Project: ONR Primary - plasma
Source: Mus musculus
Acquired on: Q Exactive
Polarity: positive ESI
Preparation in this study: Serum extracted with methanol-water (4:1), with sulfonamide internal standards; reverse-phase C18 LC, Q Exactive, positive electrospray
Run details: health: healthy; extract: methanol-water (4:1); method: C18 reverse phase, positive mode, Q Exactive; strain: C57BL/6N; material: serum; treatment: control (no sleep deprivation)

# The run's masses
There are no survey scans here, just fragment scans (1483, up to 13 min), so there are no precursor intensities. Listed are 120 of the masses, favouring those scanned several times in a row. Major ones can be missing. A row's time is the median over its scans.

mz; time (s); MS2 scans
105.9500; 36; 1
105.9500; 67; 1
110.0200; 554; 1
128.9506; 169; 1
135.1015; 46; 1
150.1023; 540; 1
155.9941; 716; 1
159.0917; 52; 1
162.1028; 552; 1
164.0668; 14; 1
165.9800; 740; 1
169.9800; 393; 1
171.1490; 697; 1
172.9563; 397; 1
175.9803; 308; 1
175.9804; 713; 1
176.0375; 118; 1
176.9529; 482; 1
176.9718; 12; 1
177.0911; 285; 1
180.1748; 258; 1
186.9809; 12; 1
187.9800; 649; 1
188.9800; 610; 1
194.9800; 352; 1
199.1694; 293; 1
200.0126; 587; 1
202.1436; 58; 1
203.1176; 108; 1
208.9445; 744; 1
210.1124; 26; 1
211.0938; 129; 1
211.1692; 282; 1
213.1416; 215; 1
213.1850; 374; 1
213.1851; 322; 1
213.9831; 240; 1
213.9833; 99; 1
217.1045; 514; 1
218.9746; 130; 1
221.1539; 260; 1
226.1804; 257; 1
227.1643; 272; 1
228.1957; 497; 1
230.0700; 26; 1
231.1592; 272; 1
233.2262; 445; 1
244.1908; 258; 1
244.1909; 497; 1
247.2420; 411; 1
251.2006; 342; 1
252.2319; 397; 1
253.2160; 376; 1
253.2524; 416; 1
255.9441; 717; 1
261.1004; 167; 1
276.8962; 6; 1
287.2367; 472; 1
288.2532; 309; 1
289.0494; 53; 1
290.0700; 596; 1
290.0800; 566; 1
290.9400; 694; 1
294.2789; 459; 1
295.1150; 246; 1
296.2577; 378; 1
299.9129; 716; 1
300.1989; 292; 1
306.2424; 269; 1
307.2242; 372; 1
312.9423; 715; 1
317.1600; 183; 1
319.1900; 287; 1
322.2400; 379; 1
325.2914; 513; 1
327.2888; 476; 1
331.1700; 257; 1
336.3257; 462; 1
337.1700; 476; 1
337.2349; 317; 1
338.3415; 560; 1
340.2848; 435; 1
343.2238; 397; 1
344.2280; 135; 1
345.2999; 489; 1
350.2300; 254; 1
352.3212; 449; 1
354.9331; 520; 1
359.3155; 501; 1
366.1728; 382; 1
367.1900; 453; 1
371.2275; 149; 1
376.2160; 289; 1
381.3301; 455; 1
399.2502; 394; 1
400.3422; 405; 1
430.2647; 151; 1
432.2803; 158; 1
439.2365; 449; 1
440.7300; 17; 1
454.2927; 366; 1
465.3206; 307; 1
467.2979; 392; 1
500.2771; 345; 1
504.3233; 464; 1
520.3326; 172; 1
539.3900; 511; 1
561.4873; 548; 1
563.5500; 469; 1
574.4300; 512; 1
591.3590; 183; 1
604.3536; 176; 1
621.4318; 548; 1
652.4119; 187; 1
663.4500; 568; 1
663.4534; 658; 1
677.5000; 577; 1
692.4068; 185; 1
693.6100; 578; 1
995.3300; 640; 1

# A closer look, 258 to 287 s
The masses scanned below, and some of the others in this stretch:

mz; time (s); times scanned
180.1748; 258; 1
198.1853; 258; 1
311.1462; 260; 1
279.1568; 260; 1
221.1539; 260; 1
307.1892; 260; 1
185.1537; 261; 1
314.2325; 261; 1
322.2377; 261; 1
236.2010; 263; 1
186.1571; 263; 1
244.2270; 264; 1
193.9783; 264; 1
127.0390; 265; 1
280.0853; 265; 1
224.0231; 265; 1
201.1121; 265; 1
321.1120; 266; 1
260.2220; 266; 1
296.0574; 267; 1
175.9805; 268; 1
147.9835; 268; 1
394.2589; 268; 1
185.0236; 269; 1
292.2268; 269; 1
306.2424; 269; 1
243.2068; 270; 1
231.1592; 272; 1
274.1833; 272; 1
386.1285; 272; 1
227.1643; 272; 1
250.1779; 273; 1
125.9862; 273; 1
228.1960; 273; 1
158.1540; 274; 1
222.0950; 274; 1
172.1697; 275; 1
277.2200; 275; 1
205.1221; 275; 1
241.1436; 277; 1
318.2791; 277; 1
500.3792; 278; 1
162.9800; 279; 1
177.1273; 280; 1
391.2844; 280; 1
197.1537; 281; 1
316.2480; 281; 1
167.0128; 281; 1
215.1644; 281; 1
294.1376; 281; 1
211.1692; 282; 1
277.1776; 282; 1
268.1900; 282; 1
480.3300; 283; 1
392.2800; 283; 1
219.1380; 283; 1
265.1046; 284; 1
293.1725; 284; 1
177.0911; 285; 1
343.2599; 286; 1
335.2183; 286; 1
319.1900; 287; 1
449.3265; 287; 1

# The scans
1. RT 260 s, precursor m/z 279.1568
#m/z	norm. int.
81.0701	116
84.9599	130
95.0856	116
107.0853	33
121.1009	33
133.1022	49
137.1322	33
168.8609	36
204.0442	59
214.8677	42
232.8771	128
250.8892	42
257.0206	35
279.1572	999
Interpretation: Tentative composition C14H24NaO4+. A better scan would help confirm this.

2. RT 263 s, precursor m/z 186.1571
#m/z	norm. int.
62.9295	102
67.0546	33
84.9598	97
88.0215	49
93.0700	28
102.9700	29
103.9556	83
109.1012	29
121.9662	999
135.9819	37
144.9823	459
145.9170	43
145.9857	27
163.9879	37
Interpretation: Tentative composition C11H21O2+. The selected precursor is its M+1 isotope peak.

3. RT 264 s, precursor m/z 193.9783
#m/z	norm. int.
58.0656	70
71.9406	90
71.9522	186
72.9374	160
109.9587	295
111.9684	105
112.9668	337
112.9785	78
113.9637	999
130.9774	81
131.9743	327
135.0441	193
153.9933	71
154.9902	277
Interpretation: Likely inorganic or metal-containing ion.

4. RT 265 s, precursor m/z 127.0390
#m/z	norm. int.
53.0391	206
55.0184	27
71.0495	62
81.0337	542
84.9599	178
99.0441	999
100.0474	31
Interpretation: Composition C6H7O3+; not identified further.
Assigned peaks: 99.0441 C5H7O2+ (CO lost); 81.0337 C5H5O+ (CH2O2 lost); 71.0495 C4H7O+ (C2O2 lost); 53.0391 C4H5+ (C2H2O3 lost)

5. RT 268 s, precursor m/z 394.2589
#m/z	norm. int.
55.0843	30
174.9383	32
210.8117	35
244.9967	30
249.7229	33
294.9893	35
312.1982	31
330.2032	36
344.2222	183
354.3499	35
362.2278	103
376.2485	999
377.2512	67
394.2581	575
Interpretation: Composition C22H36NO5+; not identified further. A better scan would help confirm this.
Assigned peaks: 394.2581 C22H36NO5+ (precursor); 376.2485 C22H34NO4+ (H2O lost); 344.2222 C21H30NO3+

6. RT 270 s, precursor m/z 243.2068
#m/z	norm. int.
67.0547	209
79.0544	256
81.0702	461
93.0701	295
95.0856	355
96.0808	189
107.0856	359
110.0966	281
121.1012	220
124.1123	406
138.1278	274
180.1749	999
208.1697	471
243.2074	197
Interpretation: Ion C13H27N2O2+, likely [M+NH4]+ of C13H23NO2; structure open.
Candidates for C13H23NO2 [M+NH4]+, with the chance of each: 12-cyanododecanoic acid, N#CCCCCCCCCCCCC(=O)O (0.32); other (0.68)
Assigned peaks: 243.2074 C13H27N2O2+ (precursor); 208.1697 C13H22NO+ (H2O + NH3 lost); 180.1749 C12H22N+ (CH5NO2 lost); 138.1278 C9H16N+; 124.1123 C8H14N+; 121.1012 C9H13+; 110.0966 C7H12N+; 107.0856 C8H11+; 96.0808 C6H10N+; 95.0856 C7H11+; 93.0701 C7H9+; 81.0702 C6H9+; 79.0544 C6H7+; 67.0547 C5H7+

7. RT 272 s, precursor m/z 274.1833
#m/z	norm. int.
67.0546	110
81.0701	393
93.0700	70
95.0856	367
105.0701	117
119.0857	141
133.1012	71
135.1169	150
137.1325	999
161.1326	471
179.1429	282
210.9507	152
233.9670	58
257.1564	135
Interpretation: Composition C14H28NO2S+; not identified further.
Assigned peaks: 257.1564 C14H25O2S+ (NH3 lost); 179.1429 C12H19O+; 161.1326 C12H17+; 137.1325 C10H17+; 135.1169 C10H15+; 133.1012 C10H13+; 119.0857 C9H11+; 105.0701 C8H9+; 95.0856 C7H11+; 93.0700 C7H9+; 81.0701 C6H9+; 67.0546 C5H7+

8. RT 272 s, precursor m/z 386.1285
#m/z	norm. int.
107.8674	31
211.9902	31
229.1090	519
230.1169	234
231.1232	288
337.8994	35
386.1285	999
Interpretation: Ion C18H20N5O3S+, likely [M+H]+ of C18H19N5O3S; structure open.
Candidates for C18H19N5O3S [M+H]+, with the chance of each: Nc1ccc(S(=O)(=O)Nc2nc3ccccc3nc2N2CCOCC2)cc1 (0.11); other (0.89)
Assigned peaks: 386.1285 C18H20N5O3S+ (precursor); 231.1232 C12H15N4O+; 230.1169 C14H16NO2+; 229.1090 C12H13N4O+

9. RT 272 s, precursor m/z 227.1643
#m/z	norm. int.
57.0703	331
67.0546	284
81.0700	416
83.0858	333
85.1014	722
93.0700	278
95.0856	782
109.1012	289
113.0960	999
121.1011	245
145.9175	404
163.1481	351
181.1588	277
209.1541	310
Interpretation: Composition C13H23O3+; not identified further.
Assigned peaks: 209.1541 C13H21O2+ (H2O lost); 181.1588 C12H21O+ (CH2O2 lost); 163.1481 C12H19+ (CH2O2 + H2O lost); 121.1011 C9H13+; 113.0960 C7H13O+; 109.1012 C8H13+; 95.0856 C7H11+; 93.0700 C7H9+; 85.1014 C6H13+; 83.0858 C6H11+; 81.0700 C6H9+; 67.0546 C5H7+; 57.0703 C4H9+

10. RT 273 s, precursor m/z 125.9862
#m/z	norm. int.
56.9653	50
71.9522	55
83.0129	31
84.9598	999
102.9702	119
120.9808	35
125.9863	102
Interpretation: Probably not a sample metabolite as such: calcium adduct ion, CaC3H4NO2+.

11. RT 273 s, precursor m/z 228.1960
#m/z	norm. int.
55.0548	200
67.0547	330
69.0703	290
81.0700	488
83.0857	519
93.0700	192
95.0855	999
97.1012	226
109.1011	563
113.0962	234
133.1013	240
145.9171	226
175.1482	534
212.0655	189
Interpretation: Composition C13H26NO2+; not identified further.
Assigned peaks: 175.1482 C13H19+ (2 H2O + NH3 lost); 133.1013 C10H13+; 113.0962 C7H13O+; 109.1011 C8H13+; 97.1012 C7H13+; 95.0855 C7H11+; 93.0700 C7H9+; 83.0857 C6H11+; 81.0700 C6H9+; 69.0703 C5H9+; 67.0547 C5H7+; 55.0548 C4H7+

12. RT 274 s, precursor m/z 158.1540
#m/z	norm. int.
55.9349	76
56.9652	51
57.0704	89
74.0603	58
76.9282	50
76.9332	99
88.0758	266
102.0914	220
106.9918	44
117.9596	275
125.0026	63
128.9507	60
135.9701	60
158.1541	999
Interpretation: Ion C9H20NO+, likely [M+H]+ of C9H19NO; structure open.

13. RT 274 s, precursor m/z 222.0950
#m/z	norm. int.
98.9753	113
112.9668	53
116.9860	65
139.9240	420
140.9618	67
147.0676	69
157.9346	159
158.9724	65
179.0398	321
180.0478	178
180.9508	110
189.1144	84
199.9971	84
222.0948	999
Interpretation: Tentative composition C12H16NOS+. This spectrum alone may not be enough to confirm it.

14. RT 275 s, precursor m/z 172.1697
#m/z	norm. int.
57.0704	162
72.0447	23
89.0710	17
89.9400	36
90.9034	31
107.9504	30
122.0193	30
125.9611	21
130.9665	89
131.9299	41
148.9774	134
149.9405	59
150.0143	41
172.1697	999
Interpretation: Ion C10H22NO+, likely [M+H]+ of C10H21NO; structure open.

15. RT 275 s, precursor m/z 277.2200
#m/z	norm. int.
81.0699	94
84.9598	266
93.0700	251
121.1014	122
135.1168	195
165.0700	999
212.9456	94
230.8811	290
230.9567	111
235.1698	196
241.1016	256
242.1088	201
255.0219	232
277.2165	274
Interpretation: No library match. No confident formula.

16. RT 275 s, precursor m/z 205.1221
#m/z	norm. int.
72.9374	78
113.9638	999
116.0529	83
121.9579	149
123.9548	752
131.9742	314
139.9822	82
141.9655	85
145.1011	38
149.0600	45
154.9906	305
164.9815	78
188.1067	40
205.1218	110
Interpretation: Composition C13H17O2+; not identified further. May be an in-source fragment. Much of the strong signal is not assigned to this ion.

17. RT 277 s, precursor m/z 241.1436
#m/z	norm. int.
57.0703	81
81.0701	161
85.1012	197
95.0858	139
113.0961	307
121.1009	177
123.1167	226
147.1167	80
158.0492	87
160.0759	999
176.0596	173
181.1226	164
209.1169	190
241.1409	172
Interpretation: Tentative composition C13H21O4+. A better scan would help confirm this.
Candidates for C13H20O4 [M+H]+, with the chance of each: Cedarmycin A, C=C1C(=O)OCC1COC(=O)CCCC(C)C (0.08); [(1R,2R)-2-methyl-3-oxo-2-(3-oxobutyl)cyclohexyl] acetate, CC(=O)CCC1(C)C(=O)CCCC1OC(C)=O (0.04); CC(=O)OCC1C2CCC(C2)C1COC(C)=O (0.03); other (0.85)
Assigned peaks: 241.1409 C13H21O4+ (precursor); 209.1169 C12H17O3+ (CH4O lost); 181.1226 C11H17O2+ (C2H4O2 lost); 147.1167 C11H15+ (C2H6O4 lost); 123.1167 C9H15+; 121.1009 C9H13+; 113.0961 C7H13O+; 95.0858 C7H11+; 85.1012 C6H13+; 81.0701 C6H9+; 57.0703 C4H9+

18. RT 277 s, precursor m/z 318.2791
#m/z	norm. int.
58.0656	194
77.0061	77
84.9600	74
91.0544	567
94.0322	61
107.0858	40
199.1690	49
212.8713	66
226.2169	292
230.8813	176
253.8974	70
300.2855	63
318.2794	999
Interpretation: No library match. Ranked ion formulas (unconfirmed): C21H36NO+, score 0.81. If right, neutral C21H35NO, [M+H]+. Under C21H36NO+: assigned ions: 226.2169 C14H28NO+, 107.0858 C8H11+, 91.0544 C7H7+, 58.0656 C3H8N+.

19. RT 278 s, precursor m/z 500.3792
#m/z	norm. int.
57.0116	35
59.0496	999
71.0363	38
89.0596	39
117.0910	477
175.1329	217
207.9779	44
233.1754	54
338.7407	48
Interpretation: Likely PPG (8), CC(O)COC(C)COC(C)COC(C)COC(C)COC(C)COC(C)COC(C)CO (C24H50O9, [M+NH4]+). Likely class: Organooxygen compounds.
Candidates for C24H50O9 [M+NH4]+, with the chance of each: PPG (8), CC(O)COC(C)COC(C)COC(C)COC(C)COC(C)COC(C)COC(C)CO (0.71); CC(O)COC(C)COC(C)COC(C)COCC(C)OCC(C)OCC(C)OCC(C)O (0.06); other (0.23)
Assigned peaks: 233.1754 C12H25O4+; 175.1329 C9H19O3+; 117.0910 C6H13O2+; 59.0496 C3H7O+

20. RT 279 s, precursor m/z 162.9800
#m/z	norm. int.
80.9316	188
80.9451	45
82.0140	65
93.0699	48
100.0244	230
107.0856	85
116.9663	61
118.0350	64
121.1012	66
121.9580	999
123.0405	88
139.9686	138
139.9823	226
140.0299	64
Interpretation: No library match. No confident formula.

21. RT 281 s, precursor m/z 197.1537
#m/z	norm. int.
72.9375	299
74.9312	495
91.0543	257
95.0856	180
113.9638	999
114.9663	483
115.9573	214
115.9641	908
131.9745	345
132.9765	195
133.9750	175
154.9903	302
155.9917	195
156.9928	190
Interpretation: Tentative composition C12H21O2+. Much of the strong signal is not assigned to this ion.

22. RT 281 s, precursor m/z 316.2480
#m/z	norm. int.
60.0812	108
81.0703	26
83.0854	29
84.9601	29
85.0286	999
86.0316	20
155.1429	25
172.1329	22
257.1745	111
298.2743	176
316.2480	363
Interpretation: Lipid CAR 10:0 (C17H33NO4, [M+H]+), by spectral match.
Assigned peaks: 316.2480 C17H34NO4+ (precursor); 257.1745 C14H25O4+ (C3H9N lost); 155.1429 C10H19O+; 85.0286 C4H5O2+; 81.0703 C6H9+; 60.0812 C3H10N+

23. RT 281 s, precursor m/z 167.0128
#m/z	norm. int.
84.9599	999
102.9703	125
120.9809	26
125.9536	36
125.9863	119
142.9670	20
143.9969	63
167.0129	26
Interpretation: Likely inorganic or metal-containing ion.

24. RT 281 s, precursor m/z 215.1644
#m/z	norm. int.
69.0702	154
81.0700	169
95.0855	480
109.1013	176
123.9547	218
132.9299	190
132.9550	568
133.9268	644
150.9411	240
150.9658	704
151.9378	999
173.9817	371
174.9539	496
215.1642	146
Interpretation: Ion C12H23O3+, likely [M+H]+ of C12H22O3; structure open. Much of the strong signal is not assigned to this ion.

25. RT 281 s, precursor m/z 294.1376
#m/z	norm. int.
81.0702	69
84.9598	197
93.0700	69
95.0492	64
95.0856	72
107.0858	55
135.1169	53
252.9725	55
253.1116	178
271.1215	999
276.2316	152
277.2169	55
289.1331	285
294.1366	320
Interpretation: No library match. No confident formula. By mass alone: 135.1169 C10H15+, 107.0858 C8H11+, 95.0856 C7H11+, 95.0492 C6H7O+, 93.0700 C7H9+, 81.0702 C6H9+.

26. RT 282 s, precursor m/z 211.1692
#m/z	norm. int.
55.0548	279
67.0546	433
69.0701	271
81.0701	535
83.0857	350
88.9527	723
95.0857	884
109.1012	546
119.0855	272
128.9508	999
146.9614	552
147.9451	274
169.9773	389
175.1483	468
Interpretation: Tentative composition C13H23O2+.
Assigned peaks: 175.1483 C13H19+ (2 H2O lost); 109.1012 C8H13+; 95.0857 C7H11+; 83.0857 C6H11+; 81.0701 C6H9+; 69.0701 C5H9+; 67.0546 C5H7+; 55.0548 C4H7+

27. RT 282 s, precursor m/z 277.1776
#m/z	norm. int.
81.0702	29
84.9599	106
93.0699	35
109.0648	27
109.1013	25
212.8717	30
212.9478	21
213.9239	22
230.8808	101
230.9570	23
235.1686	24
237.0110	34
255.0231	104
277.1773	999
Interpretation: Tentative composition C15H26NaO3+. A better scan would help confirm this.

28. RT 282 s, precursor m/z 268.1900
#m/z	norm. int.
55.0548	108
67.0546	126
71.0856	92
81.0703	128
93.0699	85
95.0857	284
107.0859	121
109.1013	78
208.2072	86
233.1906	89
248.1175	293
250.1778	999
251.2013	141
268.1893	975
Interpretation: Tentative composition C15H26NO3+. A better scan would help confirm this.

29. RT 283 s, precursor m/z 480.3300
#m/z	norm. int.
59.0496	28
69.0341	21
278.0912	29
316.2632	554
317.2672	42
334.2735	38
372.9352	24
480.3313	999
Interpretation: Tentative composition C27H46NO6+. A better scan would help confirm this.
Assigned peaks: 480.3313 C27H46NO6+ (precursor); 334.2735 C21H36NO2+; 316.2632 C21H34NO+; 59.0496 C3H7O+

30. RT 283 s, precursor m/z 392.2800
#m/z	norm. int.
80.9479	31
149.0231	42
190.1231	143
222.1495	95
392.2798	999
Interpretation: Tentative composition C23H38NO4+.
Assigned peaks: 392.2798 C23H38NO4+ (precursor); 222.1495 C13H20NO2+; 190.1231 C12H16NO+; 149.0231 C8H5O3+

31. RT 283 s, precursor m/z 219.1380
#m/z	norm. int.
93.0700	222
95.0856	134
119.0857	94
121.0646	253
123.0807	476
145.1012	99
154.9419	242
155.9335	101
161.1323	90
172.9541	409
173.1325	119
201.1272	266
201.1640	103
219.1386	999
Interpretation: Composition C14H19O2+; not identified further.
Assigned peaks: 219.1386 C14H19O2+ (precursor); 201.1272 C14H17O+ (H2O lost); 173.1325 C13H17+ (CH2O2 lost); 161.1323 C12H17+ (C2H2O2 lost); 145.1012 C11H13+ (C3H6O2 lost); 123.0807 C8H11O+ (C6H8O lost); 121.0646 C8H9O+ (C6H10O lost); 119.0857 C9H11+; 95.0856 C7H11+; 93.0700 C7H9+

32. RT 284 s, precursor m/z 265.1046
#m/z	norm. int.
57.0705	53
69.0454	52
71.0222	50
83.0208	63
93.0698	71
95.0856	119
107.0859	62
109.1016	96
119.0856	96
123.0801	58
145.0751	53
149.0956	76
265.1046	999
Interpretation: Tentative composition C12H18NaO5+. A better scan would help confirm this.
Assigned peaks: 265.1046 C12H18NaO5+ (precursor); 149.0956 C10H13O+; 123.0801 C8H11O+; 119.0856 C9H11+; 109.1016 C8H13+; 107.0859 C8H11+; 95.0856 C7H11+; 93.0698 C7H9+; 57.0705 C4H9+

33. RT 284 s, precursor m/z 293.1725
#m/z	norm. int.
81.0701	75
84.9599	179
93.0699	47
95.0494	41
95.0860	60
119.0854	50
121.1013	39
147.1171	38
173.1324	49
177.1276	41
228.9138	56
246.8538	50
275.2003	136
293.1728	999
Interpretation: Ion C15H26NaO4+, likely [M+Na]+ of C15H26O4; structure open. A better scan would help confirm this.
Assigned peaks: 293.1728 C15H26NaO4+ (precursor); 177.1276 C12H17O+; 173.1324 C13H17+; 147.1171 C11H15+; 121.1013 C9H13+; 119.0854 C9H11+; 95.0860 C7H11+; 95.0494 C6H7O+; 93.0699 C7H9+; 81.0701 C6H9+

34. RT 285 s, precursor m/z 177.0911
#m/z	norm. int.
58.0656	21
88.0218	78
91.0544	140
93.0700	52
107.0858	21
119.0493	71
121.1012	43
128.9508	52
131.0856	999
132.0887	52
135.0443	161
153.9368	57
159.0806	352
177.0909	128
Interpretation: Composition C11H13O2+; not identified further.
Assigned peaks: 177.0909 C11H13O2+ (precursor); 159.0806 C11H11O+ (H2O lost); 135.0443 C8H7O2+ (C3H6 lost); 131.0856 C10H11+ (CH2O2 lost); 121.1012 C9H13+ (C2O2 lost); 119.0493 C8H7O+ (C3H6O lost); 93.0700 C7H9+ (C4H4O2 lost); 91.0544 C7H7+ (C4H6O2 lost)

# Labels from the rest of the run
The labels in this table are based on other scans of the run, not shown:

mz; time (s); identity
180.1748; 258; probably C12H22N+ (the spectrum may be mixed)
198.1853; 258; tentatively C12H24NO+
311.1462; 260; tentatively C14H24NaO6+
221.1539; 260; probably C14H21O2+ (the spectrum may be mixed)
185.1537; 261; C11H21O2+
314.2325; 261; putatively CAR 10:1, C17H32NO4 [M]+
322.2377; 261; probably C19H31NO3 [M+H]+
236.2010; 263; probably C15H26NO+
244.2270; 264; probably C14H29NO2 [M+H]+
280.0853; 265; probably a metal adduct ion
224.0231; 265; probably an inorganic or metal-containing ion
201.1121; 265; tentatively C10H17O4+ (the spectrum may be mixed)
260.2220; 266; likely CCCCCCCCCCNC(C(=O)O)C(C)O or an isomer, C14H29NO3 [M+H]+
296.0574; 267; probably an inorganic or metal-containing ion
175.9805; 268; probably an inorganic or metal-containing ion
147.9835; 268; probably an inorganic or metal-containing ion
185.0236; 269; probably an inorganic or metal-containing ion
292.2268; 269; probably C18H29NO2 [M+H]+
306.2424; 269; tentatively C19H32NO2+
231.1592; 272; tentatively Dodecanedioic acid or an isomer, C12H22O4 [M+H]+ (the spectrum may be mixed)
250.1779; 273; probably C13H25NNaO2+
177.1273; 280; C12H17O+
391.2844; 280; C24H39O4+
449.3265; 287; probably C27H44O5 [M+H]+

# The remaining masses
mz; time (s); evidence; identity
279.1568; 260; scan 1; tentatively C14H24NaO4+
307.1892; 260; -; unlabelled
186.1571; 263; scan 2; perhaps an isotope peak of C11H21O2+
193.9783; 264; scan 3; probably an inorganic or metal-containing ion
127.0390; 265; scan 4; C6H7O3+
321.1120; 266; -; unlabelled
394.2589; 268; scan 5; probably C22H36NO5+
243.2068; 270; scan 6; probably C13H23NO2 [M+NH4]+
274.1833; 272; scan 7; C14H28NO2S+
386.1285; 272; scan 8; probably C18H19N5O3S [M+H]+
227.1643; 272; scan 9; C13H23O3+
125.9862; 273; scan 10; probably a calcium adduct ion
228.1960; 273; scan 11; C13H26NO2+
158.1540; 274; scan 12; probably C9H19NO [M+H]+
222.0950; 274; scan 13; tentatively C12H16NOS+
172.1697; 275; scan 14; probably C10H21NO [M+H]+
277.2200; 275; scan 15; unlabelled
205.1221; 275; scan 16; probably C13H17O2+ (the spectrum may be mixed)
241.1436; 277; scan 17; tentatively C13H21O4+
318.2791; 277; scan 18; unlabelled
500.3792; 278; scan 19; likely PPG (8), C24H50O9 [M+NH4]+, usually a lab contaminant
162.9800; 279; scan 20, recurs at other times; unlabelled (perhaps background, or a peak's tail)
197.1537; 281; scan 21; tentatively C12H21O2+ (the spectrum may be mixed)
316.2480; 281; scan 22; putatively CAR 10:0, C17H33NO4 [M+H]+
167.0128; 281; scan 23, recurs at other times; probably an inorganic or metal-containing ion (perhaps background, or a peak's tail)
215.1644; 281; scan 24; probably C12H22O3 [M+H]+ (the spectrum may be mixed)
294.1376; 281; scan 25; unlabelled
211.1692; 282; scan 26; tentatively C13H23O2+
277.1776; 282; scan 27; tentatively C15H26NaO3+
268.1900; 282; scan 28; tentatively C15H26NO3+
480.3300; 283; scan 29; tentatively C27H46NO6+
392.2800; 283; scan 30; tentatively C23H38NO4+
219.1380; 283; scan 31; C14H19O2+
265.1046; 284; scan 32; tentatively C12H18NaO5+
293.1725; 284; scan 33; probably C15H26O4 [M+Na]+
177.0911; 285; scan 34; C11H13O2+
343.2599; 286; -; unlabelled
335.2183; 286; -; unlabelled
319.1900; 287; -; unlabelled